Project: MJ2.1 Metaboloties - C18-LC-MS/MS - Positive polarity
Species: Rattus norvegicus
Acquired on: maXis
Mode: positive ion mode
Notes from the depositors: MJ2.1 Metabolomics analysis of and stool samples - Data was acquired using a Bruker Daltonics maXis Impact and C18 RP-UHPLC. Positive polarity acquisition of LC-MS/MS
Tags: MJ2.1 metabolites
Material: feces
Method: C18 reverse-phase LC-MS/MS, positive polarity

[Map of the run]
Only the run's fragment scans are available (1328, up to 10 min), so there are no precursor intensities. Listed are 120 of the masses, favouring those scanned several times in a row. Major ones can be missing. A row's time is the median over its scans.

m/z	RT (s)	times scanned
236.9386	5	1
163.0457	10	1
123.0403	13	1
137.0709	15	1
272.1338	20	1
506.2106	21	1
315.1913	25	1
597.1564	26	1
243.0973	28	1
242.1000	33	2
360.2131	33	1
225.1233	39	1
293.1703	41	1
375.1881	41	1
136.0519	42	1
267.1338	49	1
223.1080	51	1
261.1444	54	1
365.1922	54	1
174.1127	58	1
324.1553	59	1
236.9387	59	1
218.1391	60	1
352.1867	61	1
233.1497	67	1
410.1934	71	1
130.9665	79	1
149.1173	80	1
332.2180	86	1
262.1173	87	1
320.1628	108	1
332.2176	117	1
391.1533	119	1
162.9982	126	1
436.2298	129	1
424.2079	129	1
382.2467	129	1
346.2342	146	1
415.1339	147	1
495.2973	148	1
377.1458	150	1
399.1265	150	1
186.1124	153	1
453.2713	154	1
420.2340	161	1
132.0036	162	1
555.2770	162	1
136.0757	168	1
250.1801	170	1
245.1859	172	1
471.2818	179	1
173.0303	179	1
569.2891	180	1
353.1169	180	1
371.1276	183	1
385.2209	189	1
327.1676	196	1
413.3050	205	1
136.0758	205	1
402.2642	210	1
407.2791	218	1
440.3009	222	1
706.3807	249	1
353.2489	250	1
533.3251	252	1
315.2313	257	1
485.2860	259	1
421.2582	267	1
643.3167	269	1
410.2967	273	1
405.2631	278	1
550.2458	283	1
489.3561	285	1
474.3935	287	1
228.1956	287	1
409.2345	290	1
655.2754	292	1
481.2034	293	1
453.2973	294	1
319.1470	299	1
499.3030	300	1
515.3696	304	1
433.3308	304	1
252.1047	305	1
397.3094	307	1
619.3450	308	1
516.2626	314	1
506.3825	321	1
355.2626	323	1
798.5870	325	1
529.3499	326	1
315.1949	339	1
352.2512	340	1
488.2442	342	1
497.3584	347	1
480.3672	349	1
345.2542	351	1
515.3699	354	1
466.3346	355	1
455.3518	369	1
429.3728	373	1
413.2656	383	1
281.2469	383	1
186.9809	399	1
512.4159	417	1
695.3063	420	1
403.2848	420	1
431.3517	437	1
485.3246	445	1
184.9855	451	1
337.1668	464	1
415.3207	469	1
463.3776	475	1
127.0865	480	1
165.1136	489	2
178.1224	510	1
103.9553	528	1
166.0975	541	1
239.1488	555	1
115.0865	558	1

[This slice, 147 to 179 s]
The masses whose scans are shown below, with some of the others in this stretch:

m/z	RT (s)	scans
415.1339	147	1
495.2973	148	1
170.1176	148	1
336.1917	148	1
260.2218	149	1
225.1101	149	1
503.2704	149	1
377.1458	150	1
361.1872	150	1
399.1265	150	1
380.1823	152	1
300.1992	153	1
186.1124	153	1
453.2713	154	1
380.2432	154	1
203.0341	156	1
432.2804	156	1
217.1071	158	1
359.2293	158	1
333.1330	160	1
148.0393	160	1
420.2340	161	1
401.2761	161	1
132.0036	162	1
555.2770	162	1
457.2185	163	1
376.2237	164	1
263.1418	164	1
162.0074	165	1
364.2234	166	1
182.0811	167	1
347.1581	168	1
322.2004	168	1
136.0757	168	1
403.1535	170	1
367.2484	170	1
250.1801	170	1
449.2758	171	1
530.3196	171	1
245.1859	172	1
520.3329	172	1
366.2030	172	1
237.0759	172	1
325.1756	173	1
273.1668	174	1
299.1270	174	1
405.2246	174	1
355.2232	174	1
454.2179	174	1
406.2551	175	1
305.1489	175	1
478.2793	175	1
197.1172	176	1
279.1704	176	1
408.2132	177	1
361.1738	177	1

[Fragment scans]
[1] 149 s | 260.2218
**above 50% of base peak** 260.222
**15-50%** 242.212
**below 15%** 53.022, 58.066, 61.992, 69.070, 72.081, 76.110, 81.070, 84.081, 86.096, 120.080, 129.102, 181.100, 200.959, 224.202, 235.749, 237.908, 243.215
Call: Ion formula C14H30NO3+; adduct and structure open. (p = 0.96).
Peaks: 58.066 C3H8N+; 69.070 C5H9+; 72.081 C4H10N+; 81.070 C6H9+; 84.081 C5H10N+; 86.096 C5H12N+; 120.080 C8H10N+; 242.212 C14H28NO2+; 260.222 C14H30NO3+ precursor

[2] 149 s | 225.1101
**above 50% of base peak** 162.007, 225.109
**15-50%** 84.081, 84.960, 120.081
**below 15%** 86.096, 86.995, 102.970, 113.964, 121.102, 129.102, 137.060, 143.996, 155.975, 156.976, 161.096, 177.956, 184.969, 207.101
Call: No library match. No confident formula. Small ions: 120.081 C8H10N+, 86.096 C5H12N+, 84.081 C5H10N+. Often a marker: 120.081 (phenylalanine immonium), 86.096 (leucine or isoleucine immonium), 84.081 (lysine or pipecolate immonium); isomers are possible.

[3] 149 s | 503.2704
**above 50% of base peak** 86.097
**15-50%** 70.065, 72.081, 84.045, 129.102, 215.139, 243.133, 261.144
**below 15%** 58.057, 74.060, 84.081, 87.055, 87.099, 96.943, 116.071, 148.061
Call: Ion formula C22H39N4O9+; adduct and structure open. (p = 0.99). Class: Polypeptides.
Peaks: 70.065 C4H8N+; 72.081 C4H10N+; 74.060 C3H8NO+; 84.045 C4H6NO+; 84.081 C5H10N+; 86.097 C5H12N+; 87.055 C3H7N2O+; 116.071 C5H10NO2+; 129.102 C6H13N2O+; 148.061 C5H10NO4+; 215.139 C10H19N2O3+; 243.133 C11H19N2O4+; 261.144 C11H21N2O5+

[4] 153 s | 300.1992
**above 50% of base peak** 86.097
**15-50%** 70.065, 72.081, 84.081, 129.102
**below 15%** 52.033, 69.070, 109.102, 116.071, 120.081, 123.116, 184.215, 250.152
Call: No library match. Candidate ion formulas, none certain: C16H30NO2S+, score 0.37. Small ions: 123.116 C9H15+, 116.071 C5H10NO2+, 86.097 C5H12N+, 84.081 C5H10N+, 72.081 C4H10N+, 70.065 C4H8N+, 69.070 C5H9+. Often a marker: 86.097 (leucine or isoleucine immonium), 84.081 (lysine or pipecolate immonium), 70.065 (proline immonium); isomers are possible.

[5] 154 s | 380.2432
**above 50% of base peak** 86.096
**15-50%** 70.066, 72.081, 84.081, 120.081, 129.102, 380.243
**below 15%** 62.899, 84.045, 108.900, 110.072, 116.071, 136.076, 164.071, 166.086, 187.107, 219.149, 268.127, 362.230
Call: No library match. No confident formula. Small ions: 136.076 C8H10NO+, 120.081 C8H10N+, 116.071 C5H10NO2+, 86.096 C5H12N+, 84.081 C5H10N+, 84.045 C4H6NO+, 72.081 C4H10N+, 70.066 C4H8N+. Often a marker: 120.081 (phenylalanine immonium), 86.096 (leucine or isoleucine immonium), 84.081 (lysine or pipecolate immonium); isomers are possible.

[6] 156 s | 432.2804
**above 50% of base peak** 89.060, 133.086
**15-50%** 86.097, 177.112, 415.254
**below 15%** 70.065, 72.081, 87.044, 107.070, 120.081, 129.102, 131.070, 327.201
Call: Ion formula C18H42NO10+; adduct and structure open. (p = 1.00). Class: Organooxygen compounds.
Peaks: 87.044 C4H7O2+; 89.060 C4H9O2+; 133.086 C6H13O3+; 177.112 C8H17O4+; 415.254 C18H39O10+

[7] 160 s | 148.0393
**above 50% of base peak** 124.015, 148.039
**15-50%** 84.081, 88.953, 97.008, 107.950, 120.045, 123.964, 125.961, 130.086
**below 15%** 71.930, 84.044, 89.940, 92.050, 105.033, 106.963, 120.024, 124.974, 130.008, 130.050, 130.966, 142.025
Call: Ion formula probably C8H6NO2+. Much of the strong signal is not assigned to this ion.

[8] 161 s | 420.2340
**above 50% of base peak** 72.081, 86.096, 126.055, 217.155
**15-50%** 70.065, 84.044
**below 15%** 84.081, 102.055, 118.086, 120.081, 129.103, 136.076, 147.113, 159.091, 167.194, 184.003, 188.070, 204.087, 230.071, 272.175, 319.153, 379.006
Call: Ion formula probably C18H34N3O8+. (p = 0.52).
Peaks: 70.065 C4H8N+; 72.081 C4H10N+; 84.044 C4H6NO+; 84.081 C5H10N+; 86.096 C5H12N+; 102.055 C4H8NO2+; 118.086 C5H12NO2+; 126.055 C6H8NO2+; 129.103 C6H13N2O+; 136.076 C8H10NO+; 147.113 C6H15N2O2+; 188.070 C11H10NO2+; 204.087 C8H14NO5+; 217.155 C10H21N2O3+; 272.175 C16H22N3O+

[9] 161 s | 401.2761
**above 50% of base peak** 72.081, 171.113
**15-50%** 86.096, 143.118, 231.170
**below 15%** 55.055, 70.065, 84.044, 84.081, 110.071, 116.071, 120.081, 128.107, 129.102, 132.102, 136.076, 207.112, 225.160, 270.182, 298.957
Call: Likely formula C19H36N4O5 ([M+H]+, ion C19H37N4O5+). (p = 0.98).
Possible structures for C19H36N4O5 [M+H]+ (probability): CC(C)CC(NC(=O)C(NC(=O)C(C)NC(=O)C(N)C(C)C)C(C)C)C(=O)O (in silico) 14%; CCC(C)C(NC(=O)C(NC(=O)C(C)NC(=O)C(N)C(C)C)C(C)C)C(=O)O 11%; none of these 75%
Peaks: 70.065 C4H8N+; 72.081 C4H10N+; 84.081 C5H10N+; 86.096 C5H12N+; 128.107 C7H14NO+; 129.102 C6H13N2O+; 136.076 C8H10NO+; 143.118 C7H15N2O+; 171.113 C8H15N2O2+; 207.112 C11H15N2O2+; 225.160 C12H21N2O2+; 231.170 C11H23N2O3+; 270.182 C13H24N3O3+

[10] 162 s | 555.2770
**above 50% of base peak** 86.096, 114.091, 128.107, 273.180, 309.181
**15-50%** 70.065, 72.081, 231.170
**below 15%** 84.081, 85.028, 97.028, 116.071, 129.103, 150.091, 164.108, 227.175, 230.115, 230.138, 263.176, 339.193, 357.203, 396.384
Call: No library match. No confident formula. Neutral losses: C12H20O10 to 231.170. Small ions: 164.108 C10H14NO+, 129.103 C6H13N2O+, 86.096 C5H12N+, 85.028 C4H5O2+, 84.081 C5H10N+, 72.081 C4H10N+, 70.065 C4H8N+. Often a marker: 86.096 (leucine or isoleucine immonium), 70.065 (proline immonium); isomers are possible.

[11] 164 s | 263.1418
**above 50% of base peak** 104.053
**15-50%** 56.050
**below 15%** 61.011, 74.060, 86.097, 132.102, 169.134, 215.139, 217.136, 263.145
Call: Ion formula C11H23N2O3S+; adduct and structure open. (p = 1.00). Class: Carboxylic acids and derivatives.
Peaks: 56.050 C3H6N+; 61.011 C2H5S+; 74.060 C3H8NO+; 86.097 C5H12N+; 104.053 C4H10NS+; 132.102 C6H14NO2+; 215.139 C10H19N2O3+; 263.145 C11H23N2O3S+ precursor

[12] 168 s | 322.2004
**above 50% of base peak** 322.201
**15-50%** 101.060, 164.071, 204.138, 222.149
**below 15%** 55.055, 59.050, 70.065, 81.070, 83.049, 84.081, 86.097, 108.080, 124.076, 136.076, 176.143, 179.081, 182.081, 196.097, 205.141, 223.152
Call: Ion formula C18H28NO4+; adduct and structure open. (p = 0.98).
Peaks: 55.055 C4H7+; 59.050 C3H7O+; 83.049 C5H7O+; 86.097 C5H12N+; 101.060 C5H9O2+; 124.076 C7H10NO+; 136.076 C8H10NO+; 164.071 C9H10NO2+; 176.143 C12H18N+; 182.081 C9H12NO3+; 196.097 C10H14NO3+; 204.138 C13H18NO+; 222.149 C13H20NO2+; 322.201 C18H28NO4+ precursor

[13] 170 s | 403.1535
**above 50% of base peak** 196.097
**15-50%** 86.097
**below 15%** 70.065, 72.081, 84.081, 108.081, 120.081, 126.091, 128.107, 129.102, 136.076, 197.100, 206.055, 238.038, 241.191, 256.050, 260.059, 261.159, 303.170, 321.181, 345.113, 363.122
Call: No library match. Candidate ion formulas, none certain: C17H27N2O7S+, score 0.28. Small ions: 128.107 C7H14NO+, 108.081 C7H10N+, 86.097 C5H12N+, 84.081 C5H10N+, 70.065 C4H8N+. Often a marker: 86.097 (leucine or isoleucine immonium); isomers are possible.

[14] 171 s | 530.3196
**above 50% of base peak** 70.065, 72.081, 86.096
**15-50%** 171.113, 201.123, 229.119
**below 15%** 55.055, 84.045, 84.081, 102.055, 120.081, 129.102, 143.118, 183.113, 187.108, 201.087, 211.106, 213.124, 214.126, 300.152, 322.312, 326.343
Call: Likely formula C24H43N5O8 ([M+H]+, ion C24H44N5O8+). (p = 0.94). Class: Carboxylic acids and derivatives.
Peaks: 55.055 C4H7+; 70.065 C4H8N+; 72.081 C4H10N+; 84.045 C4H6NO+; 84.081 C5H10N+; 86.096 C5H12N+; 102.055 C4H8NO2+; 120.081 C8H10N+; 129.102 C6H13N2O+; 143.118 C7H15N2O+; 171.113 C8H15N2O2+; 183.113 C9H15N2O2+; 187.108 C8H15N2O3+; 201.087 C8H13N2O4+; 201.123 C9H17N2O3+; 213.124 C10H17N2O3+; 229.119 C10H17N2O4+; 300.152 C8H22N5O7+; 322.312 C21H40NO+; 326.343 C21H44NO+

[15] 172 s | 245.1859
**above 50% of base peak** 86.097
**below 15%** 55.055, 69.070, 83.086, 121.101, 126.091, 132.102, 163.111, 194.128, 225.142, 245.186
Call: Likely formula C12H24N2O3 ([M+H]+, ion C12H25N2O3+). (p = 0.96). Class: Carboxylic acids and derivatives.
Possible structures for C12H24N2O3 [M+H]+ (probability): Isoleucylisoleucine, CCC(C)C(N)C(=O)NC(C(=O)O)C(C)CC 6%; Leucylleucine, CC(C)CC(N)C(=O)NC(CC(C)C)C(=O)O 5%; H-Leu-Ile-OH, CCC(C)C(NC(=O)C(N)CC(C)C)C(=O)O 5%; H-Ile-Leu-OH, CCC(C)C(N)C(=O)NC(CC(C)C)C(=O)O 4%; none of these 80%
Peaks: 69.070 C5H9+; 83.086 C6H11+; 86.097 C5H12N+; 121.101 C9H13+; 126.091 C7H12NO+; 245.186 C12H25N2O3+ precursor

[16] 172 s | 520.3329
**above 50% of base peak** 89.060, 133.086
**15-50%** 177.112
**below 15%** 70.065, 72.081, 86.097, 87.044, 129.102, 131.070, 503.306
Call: Ion formula C22H50NO12+; adduct and structure open. (p = 0.98). Class: Organooxygen compounds.
Peaks: 87.044 C4H7O2+; 89.060 C4H9O2+; 133.086 C6H13O3+; 177.112 C8H17O4+; 503.306 C22H47O12+

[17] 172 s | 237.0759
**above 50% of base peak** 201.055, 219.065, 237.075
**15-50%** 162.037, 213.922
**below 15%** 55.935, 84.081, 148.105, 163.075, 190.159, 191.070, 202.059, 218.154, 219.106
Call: Ion formula probably C12H13O5+. The call may need more than this one scan. (p = 0.80).
Peaks: 163.075 C10H11O2+; 191.070 C11H11O3+; 201.055 C12H9O3+; 219.065 C12H11O4+; 237.075 C12H13O5+ precursor

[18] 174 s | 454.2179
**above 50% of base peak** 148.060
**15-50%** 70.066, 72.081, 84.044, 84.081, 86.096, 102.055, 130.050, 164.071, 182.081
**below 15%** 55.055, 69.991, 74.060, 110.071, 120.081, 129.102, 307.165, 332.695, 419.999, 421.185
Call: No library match. Candidate ion formulas, none certain: C21H32N3O8+, score 0.18. Small ions: 130.050 C5H8NO3+, 120.081 C8H10N+, 110.071 C5H8N3+, 102.055 C4H8NO2+, 86.096 C5H12N+, 84.081 C5H10N+, 84.044 C4H6NO+, 74.060 C3H8NO+, 72.081 C4H10N+, 70.066 C4H8N+. Often a marker: 86.096 (leucine or isoleucine immonium), 84.081 (lysine or pipecolate immonium), 84.044 (glutamate or glutamine fragment); isomers are possible.

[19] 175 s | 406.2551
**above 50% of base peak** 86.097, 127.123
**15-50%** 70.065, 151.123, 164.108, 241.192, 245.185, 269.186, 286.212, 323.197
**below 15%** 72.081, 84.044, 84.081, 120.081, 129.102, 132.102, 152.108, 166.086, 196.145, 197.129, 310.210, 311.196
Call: Ion formula probably C18H36N3O7+. (p = 0.53).
Peaks: 70.065 C4H8N+; 72.081 C4H10N+; 84.044 C4H6NO+; 84.081 C5H10N+; 86.097 C5H12N+; 120.081 C8H10N+; 127.123 C7H15N2+; 129.102 C6H13N2O+; 132.102 C6H14NO2+; 151.123 C9H15N2+; 152.108 C9H14NO+; 164.108 C10H14NO+; 166.086 C9H12NO2+; 196.145 C10H18N3O+; 197.129 C10H17N2O2+; 241.192 C13H25N2O2+; 245.185 C12H25N2O3+; 269.186 C14H25N2O3+; 286.212 C14H28N3O3+; 311.196 C16H27N2O4+; 323.197 C17H27N2O4+

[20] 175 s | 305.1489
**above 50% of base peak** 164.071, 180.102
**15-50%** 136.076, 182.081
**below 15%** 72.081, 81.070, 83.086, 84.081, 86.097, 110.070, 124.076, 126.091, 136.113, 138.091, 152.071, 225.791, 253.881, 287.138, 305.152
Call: Ion formula C16H21N2O4+; adduct and structure open. (p = 1.00). Class: Pyridines and derivatives.
Peaks: 72.081 C4H10N+; 84.081 C5H10N+; 86.097 C5H12N+; 124.076 C7H10NO+; 126.091 C7H12NO+; 136.076 C8H10NO+; 152.071 C8H10NO2+; 164.071 C9H10NO2+; 180.102 C10H14NO2+; 182.081 C9H12NO3+; 287.138 C16H19N2O3+; 305.152 C16H21N2O4+ precursor

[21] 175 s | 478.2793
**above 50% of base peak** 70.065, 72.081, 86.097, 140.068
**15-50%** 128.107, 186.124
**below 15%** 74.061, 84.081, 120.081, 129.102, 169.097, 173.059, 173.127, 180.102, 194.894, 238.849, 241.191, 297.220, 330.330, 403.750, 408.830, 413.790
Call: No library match. No confident formula. Small ions: 120.081 C8H10N+, 86.097 C5H12N+, 84.081 C5H10N+, 74.061 C3H8NO+, 72.081 C4H10N+, 70.065 C4H8N+. Often a marker: 86.097 (leucine or isoleucine immonium), 70.065 (proline immonium); isomers are possible.

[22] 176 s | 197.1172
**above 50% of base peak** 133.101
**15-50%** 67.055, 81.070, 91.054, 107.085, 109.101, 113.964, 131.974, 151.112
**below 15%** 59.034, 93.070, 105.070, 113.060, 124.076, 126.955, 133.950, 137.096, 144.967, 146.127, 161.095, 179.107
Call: Ion formula C11H17O3+; adduct and structure open. (p = 1.00).
Possible structures for C11H16O3 [M+H]+ (probability): Loliolide, CC1(C)CC(O)CC2(C)OC(=O)C=C12 26%; 1-oxacyclododec-9-ene-2,12-dione, O=C1CC=CCCCCCCC(=O)O1 4%; none of these 70%
Peaks: 67.055 C5H7+; 81.070 C6H9+; 91.054 C7H7+; 93.070 C7H9+; 105.070 C8H9+; 107.085 C8H11+; 109.101 C8H13+; 113.060 C6H9O2+; 133.101 C10H13+; 137.096 C9H13O+; 151.112 C10H15O+; 161.095 C11H13O+; 179.107 C11H15O2+

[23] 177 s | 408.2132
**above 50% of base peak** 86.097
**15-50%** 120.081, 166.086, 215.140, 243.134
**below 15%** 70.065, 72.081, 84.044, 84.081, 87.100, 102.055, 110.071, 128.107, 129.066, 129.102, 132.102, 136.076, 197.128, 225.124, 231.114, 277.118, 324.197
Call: Tentatively Ile-Glu-Phe, CCC(C)C(N)C(=O)NC(CCC(=O)O)C(=O)NC(Cc1ccccc1)C(=O)O or a related isomer (C20H29N3O6, [M+H]+). (p = 0.52).
Possible structures for C20H29N3O6 [M+H]+ (probability): Ile-Glu-Phe, CCC(C)C(N)C(=O)NC(CCC(=O)O)C(=O)NC(Cc1ccccc1)C(=O)O 34%; Leu-Glu-Phe, CC(C)CC(N)C(=O)NC(CCC(=O)O)C(=O)NC(Cc1ccccc1)C(=O)O 9%; Glu-Ile-Phe, CCC(C)C(NC(=O)C(N)CCC(=O)O)C(=O)NC(Cc1ccccc1)C(=O)O 4%; none of these 53%
Peaks: 70.065 C4H8N+; 72.081 C4H10N+; 84.044 C4H6NO+; 84.081 C5H10N+; 86.097 C5H12N+; 102.055 C4H8NO2+; 120.081 C8H10N+; 128.107 C7H14NO+; 132.102 C6H14NO2+; 136.076 C8H10NO+; 166.086 C9H12NO2+; 197.128 C10H17N2O2+; 215.140 C10H19N2O3+; 243.134 C11H19N2O4+

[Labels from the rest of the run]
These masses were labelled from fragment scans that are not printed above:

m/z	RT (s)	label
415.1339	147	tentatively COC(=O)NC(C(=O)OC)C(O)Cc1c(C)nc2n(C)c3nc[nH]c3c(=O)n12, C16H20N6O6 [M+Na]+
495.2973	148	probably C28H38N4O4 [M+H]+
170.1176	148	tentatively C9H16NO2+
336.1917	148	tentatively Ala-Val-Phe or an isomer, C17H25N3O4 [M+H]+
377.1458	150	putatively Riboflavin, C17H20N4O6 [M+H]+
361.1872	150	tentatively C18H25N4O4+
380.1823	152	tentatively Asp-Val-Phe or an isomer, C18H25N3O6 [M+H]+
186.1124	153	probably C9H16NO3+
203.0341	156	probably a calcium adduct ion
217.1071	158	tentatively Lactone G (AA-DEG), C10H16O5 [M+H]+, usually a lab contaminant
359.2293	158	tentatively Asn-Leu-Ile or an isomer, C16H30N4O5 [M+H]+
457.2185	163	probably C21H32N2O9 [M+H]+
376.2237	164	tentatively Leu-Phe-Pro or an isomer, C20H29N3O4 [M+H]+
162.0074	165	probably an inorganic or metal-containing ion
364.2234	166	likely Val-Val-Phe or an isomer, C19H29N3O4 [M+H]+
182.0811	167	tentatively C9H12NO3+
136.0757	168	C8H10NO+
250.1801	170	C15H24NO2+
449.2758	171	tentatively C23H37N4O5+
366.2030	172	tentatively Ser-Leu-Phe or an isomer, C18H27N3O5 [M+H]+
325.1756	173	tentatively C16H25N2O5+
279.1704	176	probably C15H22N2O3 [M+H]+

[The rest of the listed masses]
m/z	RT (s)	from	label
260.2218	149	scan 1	C14H30NO3+
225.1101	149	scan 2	not assigned
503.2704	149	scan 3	C22H39N4O9+
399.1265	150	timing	probably [M+Na]+ of the molecule that gives 377.1458 (putatively Riboflavin)
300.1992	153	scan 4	not assigned
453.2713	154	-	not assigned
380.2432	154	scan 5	not assigned
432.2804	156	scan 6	C18H42NO10+
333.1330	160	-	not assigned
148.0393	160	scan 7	tentatively C8H6NO2+ (the spectrum may be mixed)
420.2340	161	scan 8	tentatively C18H34N3O8+
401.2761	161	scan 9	probably C19H36N4O5 [M+H]+
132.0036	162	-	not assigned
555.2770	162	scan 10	not assigned
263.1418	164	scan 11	C11H23N2O3S+
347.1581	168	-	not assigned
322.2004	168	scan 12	C18H28NO4+
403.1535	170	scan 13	not assigned
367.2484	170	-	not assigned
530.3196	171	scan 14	probably C24H43N5O8 [M+H]+
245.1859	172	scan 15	probably C12H24N2O3 [M+H]+
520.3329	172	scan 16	C22H50NO12+
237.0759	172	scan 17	tentatively C12H13O5+
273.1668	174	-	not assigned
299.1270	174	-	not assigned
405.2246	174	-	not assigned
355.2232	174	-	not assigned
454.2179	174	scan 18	not assigned
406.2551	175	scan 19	tentatively C18H36N3O7+
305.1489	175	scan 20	C16H21N2O4+
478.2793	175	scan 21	not assigned
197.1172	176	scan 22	C11H17O3+
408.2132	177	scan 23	tentatively Ile-Glu-Phe or an isomer, C20H29N3O6 [M+H]+
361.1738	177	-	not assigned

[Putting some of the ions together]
- At 150 s, 2 masses probably come from one molecule, putatively Riboflavin (C17H20N4O6): 377.1458 [M+H]+ and 399.1265 [M+Na]+.